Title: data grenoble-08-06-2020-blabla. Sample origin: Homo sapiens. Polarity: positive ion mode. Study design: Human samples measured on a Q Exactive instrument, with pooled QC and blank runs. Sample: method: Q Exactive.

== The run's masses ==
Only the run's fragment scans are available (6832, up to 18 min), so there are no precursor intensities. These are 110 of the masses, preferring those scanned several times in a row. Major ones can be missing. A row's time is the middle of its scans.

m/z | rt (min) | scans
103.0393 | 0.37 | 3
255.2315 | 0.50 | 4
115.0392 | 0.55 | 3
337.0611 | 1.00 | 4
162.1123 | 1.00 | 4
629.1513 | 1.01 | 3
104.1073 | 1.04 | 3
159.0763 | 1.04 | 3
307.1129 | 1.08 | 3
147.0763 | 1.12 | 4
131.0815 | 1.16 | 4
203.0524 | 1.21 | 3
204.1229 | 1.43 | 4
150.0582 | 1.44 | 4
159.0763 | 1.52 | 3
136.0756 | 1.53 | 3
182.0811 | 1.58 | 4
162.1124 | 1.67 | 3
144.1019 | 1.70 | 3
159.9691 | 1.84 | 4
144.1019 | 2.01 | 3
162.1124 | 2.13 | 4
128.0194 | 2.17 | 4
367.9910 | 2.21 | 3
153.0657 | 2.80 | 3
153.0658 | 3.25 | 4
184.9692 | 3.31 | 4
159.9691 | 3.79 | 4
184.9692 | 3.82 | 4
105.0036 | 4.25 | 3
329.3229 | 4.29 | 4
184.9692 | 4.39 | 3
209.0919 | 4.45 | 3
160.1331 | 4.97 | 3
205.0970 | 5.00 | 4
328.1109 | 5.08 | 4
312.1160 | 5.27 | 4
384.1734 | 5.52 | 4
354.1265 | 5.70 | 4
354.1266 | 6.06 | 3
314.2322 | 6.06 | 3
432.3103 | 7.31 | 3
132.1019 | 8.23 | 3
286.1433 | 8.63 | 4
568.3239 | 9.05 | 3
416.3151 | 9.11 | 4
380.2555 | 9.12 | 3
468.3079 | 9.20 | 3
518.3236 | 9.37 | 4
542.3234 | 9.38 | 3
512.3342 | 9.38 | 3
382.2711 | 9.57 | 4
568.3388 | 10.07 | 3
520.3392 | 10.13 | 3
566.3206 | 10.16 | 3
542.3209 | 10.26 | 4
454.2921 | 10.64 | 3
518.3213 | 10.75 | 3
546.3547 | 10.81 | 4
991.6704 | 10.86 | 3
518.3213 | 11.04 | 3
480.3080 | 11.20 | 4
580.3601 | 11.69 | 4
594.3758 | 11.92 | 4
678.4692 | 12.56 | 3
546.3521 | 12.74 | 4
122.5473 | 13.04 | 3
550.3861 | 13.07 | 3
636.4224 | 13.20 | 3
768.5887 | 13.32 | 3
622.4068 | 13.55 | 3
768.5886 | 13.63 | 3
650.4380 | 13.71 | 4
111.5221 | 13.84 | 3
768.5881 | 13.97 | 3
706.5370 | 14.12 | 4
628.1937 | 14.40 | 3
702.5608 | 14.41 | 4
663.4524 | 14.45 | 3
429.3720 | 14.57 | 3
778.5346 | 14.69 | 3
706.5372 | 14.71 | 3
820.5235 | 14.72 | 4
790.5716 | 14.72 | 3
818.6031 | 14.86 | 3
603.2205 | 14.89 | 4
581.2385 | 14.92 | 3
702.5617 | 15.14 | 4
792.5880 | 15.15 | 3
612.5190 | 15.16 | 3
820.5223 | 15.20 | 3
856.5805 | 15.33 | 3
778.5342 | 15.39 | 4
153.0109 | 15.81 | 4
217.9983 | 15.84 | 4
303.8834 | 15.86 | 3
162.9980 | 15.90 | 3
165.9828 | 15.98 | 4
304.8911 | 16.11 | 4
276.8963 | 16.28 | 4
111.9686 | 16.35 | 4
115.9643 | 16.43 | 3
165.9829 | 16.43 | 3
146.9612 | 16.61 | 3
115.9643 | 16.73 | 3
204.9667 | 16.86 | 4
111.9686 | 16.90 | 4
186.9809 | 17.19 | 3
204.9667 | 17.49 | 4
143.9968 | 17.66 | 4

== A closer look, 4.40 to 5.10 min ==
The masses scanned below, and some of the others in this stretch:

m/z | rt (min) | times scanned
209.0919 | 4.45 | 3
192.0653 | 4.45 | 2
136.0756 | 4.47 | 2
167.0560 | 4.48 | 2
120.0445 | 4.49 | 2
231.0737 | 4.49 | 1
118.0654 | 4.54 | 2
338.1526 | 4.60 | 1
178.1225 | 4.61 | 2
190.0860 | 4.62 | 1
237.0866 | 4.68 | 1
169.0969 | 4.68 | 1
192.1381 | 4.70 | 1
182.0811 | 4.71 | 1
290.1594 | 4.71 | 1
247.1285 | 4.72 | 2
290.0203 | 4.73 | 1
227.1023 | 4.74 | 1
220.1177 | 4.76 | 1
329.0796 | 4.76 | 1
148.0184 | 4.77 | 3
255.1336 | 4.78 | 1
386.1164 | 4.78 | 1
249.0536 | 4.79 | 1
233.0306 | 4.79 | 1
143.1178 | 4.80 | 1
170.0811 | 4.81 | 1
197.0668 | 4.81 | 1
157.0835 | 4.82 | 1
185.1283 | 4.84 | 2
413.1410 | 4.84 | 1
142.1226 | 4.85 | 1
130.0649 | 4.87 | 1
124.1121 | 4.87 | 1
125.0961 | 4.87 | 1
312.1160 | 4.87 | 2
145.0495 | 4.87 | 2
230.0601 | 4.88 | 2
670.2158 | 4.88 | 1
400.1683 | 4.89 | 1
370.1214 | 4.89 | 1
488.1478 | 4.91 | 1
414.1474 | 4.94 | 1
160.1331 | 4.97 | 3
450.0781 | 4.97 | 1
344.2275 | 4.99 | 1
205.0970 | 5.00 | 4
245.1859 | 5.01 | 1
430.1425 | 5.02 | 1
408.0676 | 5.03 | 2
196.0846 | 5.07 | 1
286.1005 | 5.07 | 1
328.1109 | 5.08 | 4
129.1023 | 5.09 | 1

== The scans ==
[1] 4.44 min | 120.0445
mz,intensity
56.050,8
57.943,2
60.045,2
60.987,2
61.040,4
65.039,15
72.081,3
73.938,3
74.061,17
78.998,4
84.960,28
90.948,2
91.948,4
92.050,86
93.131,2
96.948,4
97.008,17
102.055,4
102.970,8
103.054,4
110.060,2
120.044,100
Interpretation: Composition C7H6NO+; not identified further. May be an in-source fragment.
Peaks:
120.044 C7H6NO+ (precursor)
92.050 C6H6N+ loss of CO
65.039 C5H5+ loss of C2HNO

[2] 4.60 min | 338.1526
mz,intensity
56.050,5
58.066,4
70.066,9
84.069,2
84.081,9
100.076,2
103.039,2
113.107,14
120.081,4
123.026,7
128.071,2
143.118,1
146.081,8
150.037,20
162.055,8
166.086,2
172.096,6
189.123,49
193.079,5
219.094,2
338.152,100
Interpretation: Ion C16H24N3O3S+, likely [M+H]+ of C16H23N3O3S; structure open.
Peaks:
338.152 C16H24N3O3S+ (precursor)
193.079 C10H13N2S+
189.123 C8H17N2O3+
172.096 C8H14NO3+
162.055 C9H8NO2+
150.037 C8H8NS+
146.081 C6H12NO3+
128.071 C6H10NO2+
123.026 C7H7S+
120.081 C8H10N+
113.107 C6H13N2+
84.081 C5H10N+
70.066 C4H8N+
58.066 C3H8N+
56.050 C3H6N+

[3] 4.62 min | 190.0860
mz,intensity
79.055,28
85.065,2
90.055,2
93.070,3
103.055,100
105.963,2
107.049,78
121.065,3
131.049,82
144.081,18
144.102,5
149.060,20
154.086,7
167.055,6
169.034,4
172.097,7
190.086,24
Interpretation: Composition C11H12NO2+; not identified further.
Peaks:
190.086 C11H12NO2+ (precursor)
149.060 C9H9O2+ loss of C2H3N
144.081 C10H10N+ loss of CH2O2
131.049 C9H7O+ loss of C2H5NO
107.049 C7H7O+ loss of C4H5NO
103.055 C8H7+ loss of C3H5NO2
79.055 C6H7+

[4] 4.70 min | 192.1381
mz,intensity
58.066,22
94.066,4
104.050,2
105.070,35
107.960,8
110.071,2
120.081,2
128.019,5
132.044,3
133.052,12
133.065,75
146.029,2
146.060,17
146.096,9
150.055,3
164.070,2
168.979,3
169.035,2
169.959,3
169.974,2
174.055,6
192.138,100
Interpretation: [M]+ of C12H18NO, probably (4-acetylphenyl)methyl-trimethylazanium, CC(=O)c1ccc(C[N+](C)(C)C)cc1.
Chance of each structure for C12H18NO [M]+:
(4-acetylphenyl)methyl-trimethylazanium, CC(=O)c1ccc(C[N+](C)(C)C)cc1: 0.72
something else: 0.28
Peaks:
192.138 C12H18NO+ (precursor)
146.096 C10H12N+ loss of C2H6O
133.065 C9H9O+ (*Cc1ccc(C(C)=O)cc1)
105.070 C8H9+ loss of C4H9NO
94.066 C6H8N+ loss of C6H10O
58.066 C3H8N+ dimethyliminium

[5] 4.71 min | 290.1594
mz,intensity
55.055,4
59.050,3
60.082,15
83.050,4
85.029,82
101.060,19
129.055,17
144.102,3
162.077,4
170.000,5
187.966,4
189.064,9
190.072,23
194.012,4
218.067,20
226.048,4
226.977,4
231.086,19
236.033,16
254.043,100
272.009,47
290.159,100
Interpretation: Level 3: CAR 6:1;O2 | C13H23NO6 | [M+H]+. Only the carbons, unsaturation and extra oxygens of the chain are known.
Peaks:
290.159 C13H24NO6+ (precursor)
231.086 C10H15O6+ loss of C3H9N
218.067 C8H12NO6+ loss of C5H12
190.072 C7H12NO5+
129.055 C6H9O3+
101.060 C5H9O2+
85.029 C4H5O2+
60.082 C3H10N+
55.055 C4H7+

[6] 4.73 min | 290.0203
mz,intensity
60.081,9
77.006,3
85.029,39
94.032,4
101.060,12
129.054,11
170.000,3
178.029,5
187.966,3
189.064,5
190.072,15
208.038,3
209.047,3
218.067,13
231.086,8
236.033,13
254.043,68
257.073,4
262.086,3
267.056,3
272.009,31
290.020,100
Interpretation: Low-mass fragments fit 85.029 C4H5O2+.

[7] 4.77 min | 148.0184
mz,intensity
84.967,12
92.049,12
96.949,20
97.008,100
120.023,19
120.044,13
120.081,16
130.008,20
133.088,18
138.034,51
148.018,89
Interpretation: Losses from the precursor: H2O to 130.008, CO to 120.023.

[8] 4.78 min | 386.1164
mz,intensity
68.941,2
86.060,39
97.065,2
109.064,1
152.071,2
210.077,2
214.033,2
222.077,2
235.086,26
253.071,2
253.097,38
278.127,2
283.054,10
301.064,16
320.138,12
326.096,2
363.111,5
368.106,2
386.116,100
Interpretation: Ion C19H20N3O4S+, likely [M+H]+ of C19H19N3O4S; structure open.

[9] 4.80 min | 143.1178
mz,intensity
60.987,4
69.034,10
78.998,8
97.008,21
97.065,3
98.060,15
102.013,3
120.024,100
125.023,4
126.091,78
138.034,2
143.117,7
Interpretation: Composition C7H15N2O+; not identified further.

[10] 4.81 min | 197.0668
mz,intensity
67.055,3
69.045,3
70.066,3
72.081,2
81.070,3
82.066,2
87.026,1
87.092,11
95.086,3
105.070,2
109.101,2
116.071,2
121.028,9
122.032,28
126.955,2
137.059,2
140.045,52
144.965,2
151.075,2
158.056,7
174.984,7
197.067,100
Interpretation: Ion C7H9N4O3+, likely [M+H]+ of C7H8N4O3; structure open. Likely class: Imidazopyrimidines.
Chance of each structure for C7H8N4O3 [M+H]+:
1,7-dimethyluric acid, Cn1c(=O)[nH]c2[nH]c(=O)n(C)c2c1=O: 0.26
1,9-dimethyluric acid, Cn1c(=O)[nH]c2c([nH]c(=O)n2C)c1=O: 0.05
1,3-dimethyluric acid, Cn1c(=O)c2[nH]c(=O)[nH]c2n(C)c1=O: 0.04
something else: 0.65
Peaks:
197.067 C7H9N4O3+ (precursor)
158.056 C5H8N3O3+ loss of C2HN
140.045 C5H6N3O2+ loss of C2H3NO
70.066 C4H8N+
69.045 C3H5N2+
67.055 C5H7+

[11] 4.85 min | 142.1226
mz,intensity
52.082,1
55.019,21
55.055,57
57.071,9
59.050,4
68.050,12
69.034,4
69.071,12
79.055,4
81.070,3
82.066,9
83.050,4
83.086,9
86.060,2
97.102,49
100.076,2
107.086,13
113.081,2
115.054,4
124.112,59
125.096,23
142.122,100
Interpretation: [M+H-H2O]+ of C8H17NO2, probably Pregabalin, CC(C)CC(CN)CC(=O)O. Likely class: Carboxylic acids and derivatives.
Chance of each structure for C8H17NO2 [M+H-H2O]+:
Pregabalin, CC(C)CC(CN)CC(=O)O: 0.74
2-(2-aminoethyl)hexanoic acid, CCCCC(CCN)C(=O)O: 0.11
2-(2-aminoethyl)-4-methylpentanoic acid, CC(C)CC(CCN)C(=O)O: 0.08
something else: 0.07
Peaks:
142.122 C8H16NO+ (precursor)
125.096 C8H13O+ loss of NH3
124.112 C8H14N+ loss of H2O
107.086 C8H11+ loss of H2O + NH3
97.102 C7H13+ loss of CH3NO
83.086 C6H11+ loss of C2H5NO
83.050 C5H7O+ loss of C3H9N
82.066 C5H8N+ loss of C3H8O
81.070 C6H9+ loss of C2H7NO
79.055 C6H7+
69.071 C5H9+ loss of C3H7NO
69.034 C4H5O+ loss of C4H11N
68.050 C4H6N+ loss of C4H10O
59.050 C3H7O+ loss of C5H9N
57.071 C4H9+ (*CC(C)C)
55.055 C4H7+ loss of C4H9NO
55.019 C3H3O+ loss of C5H13N

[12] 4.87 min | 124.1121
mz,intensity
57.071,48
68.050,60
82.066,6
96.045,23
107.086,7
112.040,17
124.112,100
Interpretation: Comes out with scan 11, and the two masses fit one molecule, C8H17NO2, as [M+H-H2O]+ there and [M+H-2H2O]+ here. That would make the ion C8H14N+.
Peaks:
124.112 C8H14N+ (precursor)
107.086 C8H11+ loss of NH3
82.066 C5H8N+ loss of C3H6
68.050 C4H6N+ loss of C4H8
57.071 C4H9+ loss of C4H5N

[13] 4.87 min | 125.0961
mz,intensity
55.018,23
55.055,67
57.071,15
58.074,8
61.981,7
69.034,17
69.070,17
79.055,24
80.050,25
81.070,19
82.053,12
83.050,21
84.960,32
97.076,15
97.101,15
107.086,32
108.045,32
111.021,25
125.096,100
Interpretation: Composition C8H13O+; not identified further. May be an in-source fragment.
Peaks:
125.096 C8H13O+ (precursor)
107.086 C8H11+ loss of H2O
97.101 C7H13+ loss of CO
83.050 C5H7O+ loss of C3H6
81.070 C6H9+ loss of C2H4O
79.055 C6H7+ loss of C2H6O
69.070 C5H9+ loss of C3H4O
69.034 C4H5O+ loss of C4H8
57.071 C4H9+ loss of C4H4O
55.055 C4H7+ loss of C4H6O
55.018 C3H3O+ loss of C5H10

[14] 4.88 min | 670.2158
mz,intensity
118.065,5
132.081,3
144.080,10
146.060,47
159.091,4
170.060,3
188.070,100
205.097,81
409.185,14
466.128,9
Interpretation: Ion C32H29FN9O7+; neutral C32H28FN9O7, RDBE 23; structure open.
Peaks:
159.091 C10H11N2+
144.080 C10H10N+
118.065 C8H8N+

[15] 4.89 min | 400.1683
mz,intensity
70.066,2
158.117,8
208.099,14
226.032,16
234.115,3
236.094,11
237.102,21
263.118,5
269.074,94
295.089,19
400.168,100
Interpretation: Composition C21H26N3O3S+; not identified further.

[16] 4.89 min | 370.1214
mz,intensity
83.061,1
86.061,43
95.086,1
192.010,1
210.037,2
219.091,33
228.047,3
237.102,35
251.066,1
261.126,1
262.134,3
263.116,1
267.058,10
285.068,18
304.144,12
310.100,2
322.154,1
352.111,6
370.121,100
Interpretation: Losses from the precursor: H2O to 352.111. Low-mass fragments fit 86.061 C4H8NO+.

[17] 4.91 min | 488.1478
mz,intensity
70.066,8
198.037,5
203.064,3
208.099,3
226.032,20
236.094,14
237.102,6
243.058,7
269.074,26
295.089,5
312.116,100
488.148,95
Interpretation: Ion C23H26N3O7S+, likely [M+H]+ of C23H25N3O7S; structure open.
Chance of each structure for C23H25N3O7S [M+H]+:
O=C(O)C1OC(Oc2ccc3c(c2)Sc2ccccc2C(N2CCNCC2)=N3)C(O)C(O)C1O (in silico): 0.23
something else: 0.77
Peaks:
488.148 C23H26N3O7S+ (precursor)
312.116 C22H16O2+•
243.058 C13H11N2OS+
226.032 C13H8NOS+
70.066 C4H8N+

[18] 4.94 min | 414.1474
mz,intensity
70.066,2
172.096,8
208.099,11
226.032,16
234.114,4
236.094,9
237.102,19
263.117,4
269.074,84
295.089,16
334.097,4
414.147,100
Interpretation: Ion C21H24N3O4S+, likely [M+H]+ of C21H23N3O4S; structure open.

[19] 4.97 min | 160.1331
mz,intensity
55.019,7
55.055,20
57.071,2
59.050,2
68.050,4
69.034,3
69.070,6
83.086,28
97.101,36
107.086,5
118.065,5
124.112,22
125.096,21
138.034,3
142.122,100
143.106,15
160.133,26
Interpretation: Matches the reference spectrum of Pregabalin. Formula C8H17NO2, ion [M+H]+, structure CC(C)CC(CN)CC(=O)O.
Peaks:
160.133 C8H18NO2+ (precursor)
143.106 C8H15O2+ loss of NH3
142.122 C8H16NO+ loss of H2O
125.096 C8H13O+ loss of H2O + NH3
124.112 C8H14N+ loss of 2 H2O
107.086 C8H11+ loss of 2 H2O + NH3
97.101 C7H13+ loss of CH5NO2
83.086 C6H11+ loss of C2H7NO2
69.070 C5H9+ loss of C3H9NO2
69.034 C4H5O+
68.050 C4H6N+
59.050 C3H7O+
57.071 C4H9+ (*CC(C)C)
55.055 C4H7+
55.019 C3H3O+

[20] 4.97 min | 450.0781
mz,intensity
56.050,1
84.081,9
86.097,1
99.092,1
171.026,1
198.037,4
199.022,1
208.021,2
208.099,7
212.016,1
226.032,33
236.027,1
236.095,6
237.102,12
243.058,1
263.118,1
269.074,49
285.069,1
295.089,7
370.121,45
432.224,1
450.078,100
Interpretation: Ion C19H20N3O6S2+, likely [M+H]+ of C19H19N3O6S2; structure open.

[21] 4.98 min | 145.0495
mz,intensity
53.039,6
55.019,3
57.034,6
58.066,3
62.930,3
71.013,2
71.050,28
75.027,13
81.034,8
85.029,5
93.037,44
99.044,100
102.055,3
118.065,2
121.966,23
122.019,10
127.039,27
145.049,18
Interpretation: Composition C6H9O4+; not identified further.
Peaks:
145.049 C6H9O4+ (precursor)
127.039 C6H7O3+ loss of H2O
99.044 C5H7O2+ loss of CH2O2
85.029 C4H5O2+ loss of C2H4O2
81.034 C5H5O+ loss of CH2O2 + H2O
71.050 C4H7O+ loss of C2H2O3
57.034 C3H5O+ loss of C3H4O3
53.039 C4H5+ loss of C2H4O4

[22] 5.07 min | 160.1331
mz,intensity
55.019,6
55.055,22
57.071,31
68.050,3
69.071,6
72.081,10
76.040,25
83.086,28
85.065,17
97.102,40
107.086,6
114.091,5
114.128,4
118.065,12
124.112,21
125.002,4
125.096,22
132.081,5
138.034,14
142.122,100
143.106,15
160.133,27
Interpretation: Composition C8H18NO2+; not identified further. Likely class: Carboxylic acids and derivatives.
Peaks:
160.133 C8H18NO2+ (precursor)
143.106 C8H15O2+ loss of NH3
142.122 C8H16NO+ loss of H2O
125.096 C8H13O+ loss of H2O + NH3
124.112 C8H14N+ loss of 2 H2O
114.091 C6H12NO+ loss of C2H6O
107.086 C8H11+ loss of 2 H2O + NH3
97.102 C7H13+ loss of CH5NO2
85.065 C5H9O+ loss of C3H9NO
83.086 C6H11+ loss of C2H7NO2
76.040 C2H6NO2+ loss of C6H12
72.081 C4H10N+ loss of C4H8O2
69.071 C5H9+ loss of C3H9NO2
57.071 C4H9+
55.055 C4H7+
55.019 C3H3O+

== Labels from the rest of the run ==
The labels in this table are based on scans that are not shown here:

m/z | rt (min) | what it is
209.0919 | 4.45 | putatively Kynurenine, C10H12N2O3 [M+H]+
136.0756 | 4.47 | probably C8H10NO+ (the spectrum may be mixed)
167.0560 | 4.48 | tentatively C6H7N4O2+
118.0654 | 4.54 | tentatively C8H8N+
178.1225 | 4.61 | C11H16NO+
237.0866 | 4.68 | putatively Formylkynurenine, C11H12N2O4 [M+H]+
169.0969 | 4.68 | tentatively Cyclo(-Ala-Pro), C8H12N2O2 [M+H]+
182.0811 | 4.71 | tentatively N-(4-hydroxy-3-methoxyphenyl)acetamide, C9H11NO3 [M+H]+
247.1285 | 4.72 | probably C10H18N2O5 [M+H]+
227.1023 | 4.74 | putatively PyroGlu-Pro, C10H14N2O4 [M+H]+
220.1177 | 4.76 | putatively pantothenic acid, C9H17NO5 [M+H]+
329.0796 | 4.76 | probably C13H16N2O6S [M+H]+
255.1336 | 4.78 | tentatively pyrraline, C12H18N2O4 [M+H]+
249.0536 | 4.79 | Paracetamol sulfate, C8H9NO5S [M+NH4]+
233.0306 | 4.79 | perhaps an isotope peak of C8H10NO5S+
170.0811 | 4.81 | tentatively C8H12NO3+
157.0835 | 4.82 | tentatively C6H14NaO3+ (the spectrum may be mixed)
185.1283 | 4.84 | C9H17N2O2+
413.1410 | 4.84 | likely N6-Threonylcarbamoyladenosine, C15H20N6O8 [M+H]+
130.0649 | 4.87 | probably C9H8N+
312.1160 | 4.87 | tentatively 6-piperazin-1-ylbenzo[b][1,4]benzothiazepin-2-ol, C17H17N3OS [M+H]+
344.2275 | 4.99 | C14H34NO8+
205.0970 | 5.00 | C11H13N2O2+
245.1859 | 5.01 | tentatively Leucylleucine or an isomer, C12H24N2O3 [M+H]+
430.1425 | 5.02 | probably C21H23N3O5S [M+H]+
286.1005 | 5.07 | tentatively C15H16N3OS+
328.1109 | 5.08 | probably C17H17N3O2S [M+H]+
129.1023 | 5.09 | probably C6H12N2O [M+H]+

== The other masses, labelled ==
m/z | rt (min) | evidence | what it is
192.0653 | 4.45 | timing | probably [M+H-NH3]+ of the molecule that gives 209.0919 (putatively Kynurenine)
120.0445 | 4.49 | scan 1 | C7H6NO+
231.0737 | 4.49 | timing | probably [M+Na]+ of the molecule that gives 209.0919 (putatively Kynurenine)
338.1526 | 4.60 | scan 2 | probably C16H23N3O3S [M+H]+
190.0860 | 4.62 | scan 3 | C11H12NO2+
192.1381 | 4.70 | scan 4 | likely (4-acetylphenyl)methyl-trimethylazanium, C12H18NO [M]+
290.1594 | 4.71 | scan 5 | CAR 6:1;O2, C13H23NO6 [M+H]+
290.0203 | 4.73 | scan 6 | unassigned
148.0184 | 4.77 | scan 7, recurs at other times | unassigned (perhaps background, or a peak's tail)
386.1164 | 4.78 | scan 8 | probably C19H19N3O4S [M+H]+
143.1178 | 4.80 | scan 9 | probably C7H15N2O+
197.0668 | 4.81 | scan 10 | probably C7H8N4O3 [M+H]+
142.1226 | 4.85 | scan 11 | likely Pregabalin, C8H17NO2 [M+H-H2O]+
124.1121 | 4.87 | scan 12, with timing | probably [M+H-2H2O]+ of the molecule that gives 142.1226 (likely Pregabalin)
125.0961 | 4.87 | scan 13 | C8H13O+
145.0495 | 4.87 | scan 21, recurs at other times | C6H9O4+ (perhaps background, or a peak's tail)
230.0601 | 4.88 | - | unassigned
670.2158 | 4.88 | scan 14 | C32H29FN9O7+
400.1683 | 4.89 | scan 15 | probably C21H26N3O3S+
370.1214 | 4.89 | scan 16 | unassigned
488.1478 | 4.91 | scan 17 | probably C23H25N3O7S [M+H]+
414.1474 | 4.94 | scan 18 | probably C21H23N3O4S [M+H]+
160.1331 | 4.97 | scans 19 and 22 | putatively Pregabalin, C8H17NO2 [M+H]+
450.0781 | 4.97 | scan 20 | probably C19H19N3O6S2 [M+H]+
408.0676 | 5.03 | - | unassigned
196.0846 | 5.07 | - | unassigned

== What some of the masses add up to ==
- At 4.45 min, 3 masses probably come from one molecule, putatively Kynurenine (C10H12N2O3): 209.0919 [M+H]+, 231.0737 [M+Na]+ and 192.0653 [M+H-NH3]+.
- At 4.85 min, 2 masses probably come from one molecule, likely Pregabalin (C8H17NO2): 142.1226 [M+H-H2O]+ and 124.1121 [M+H-2H2O]+.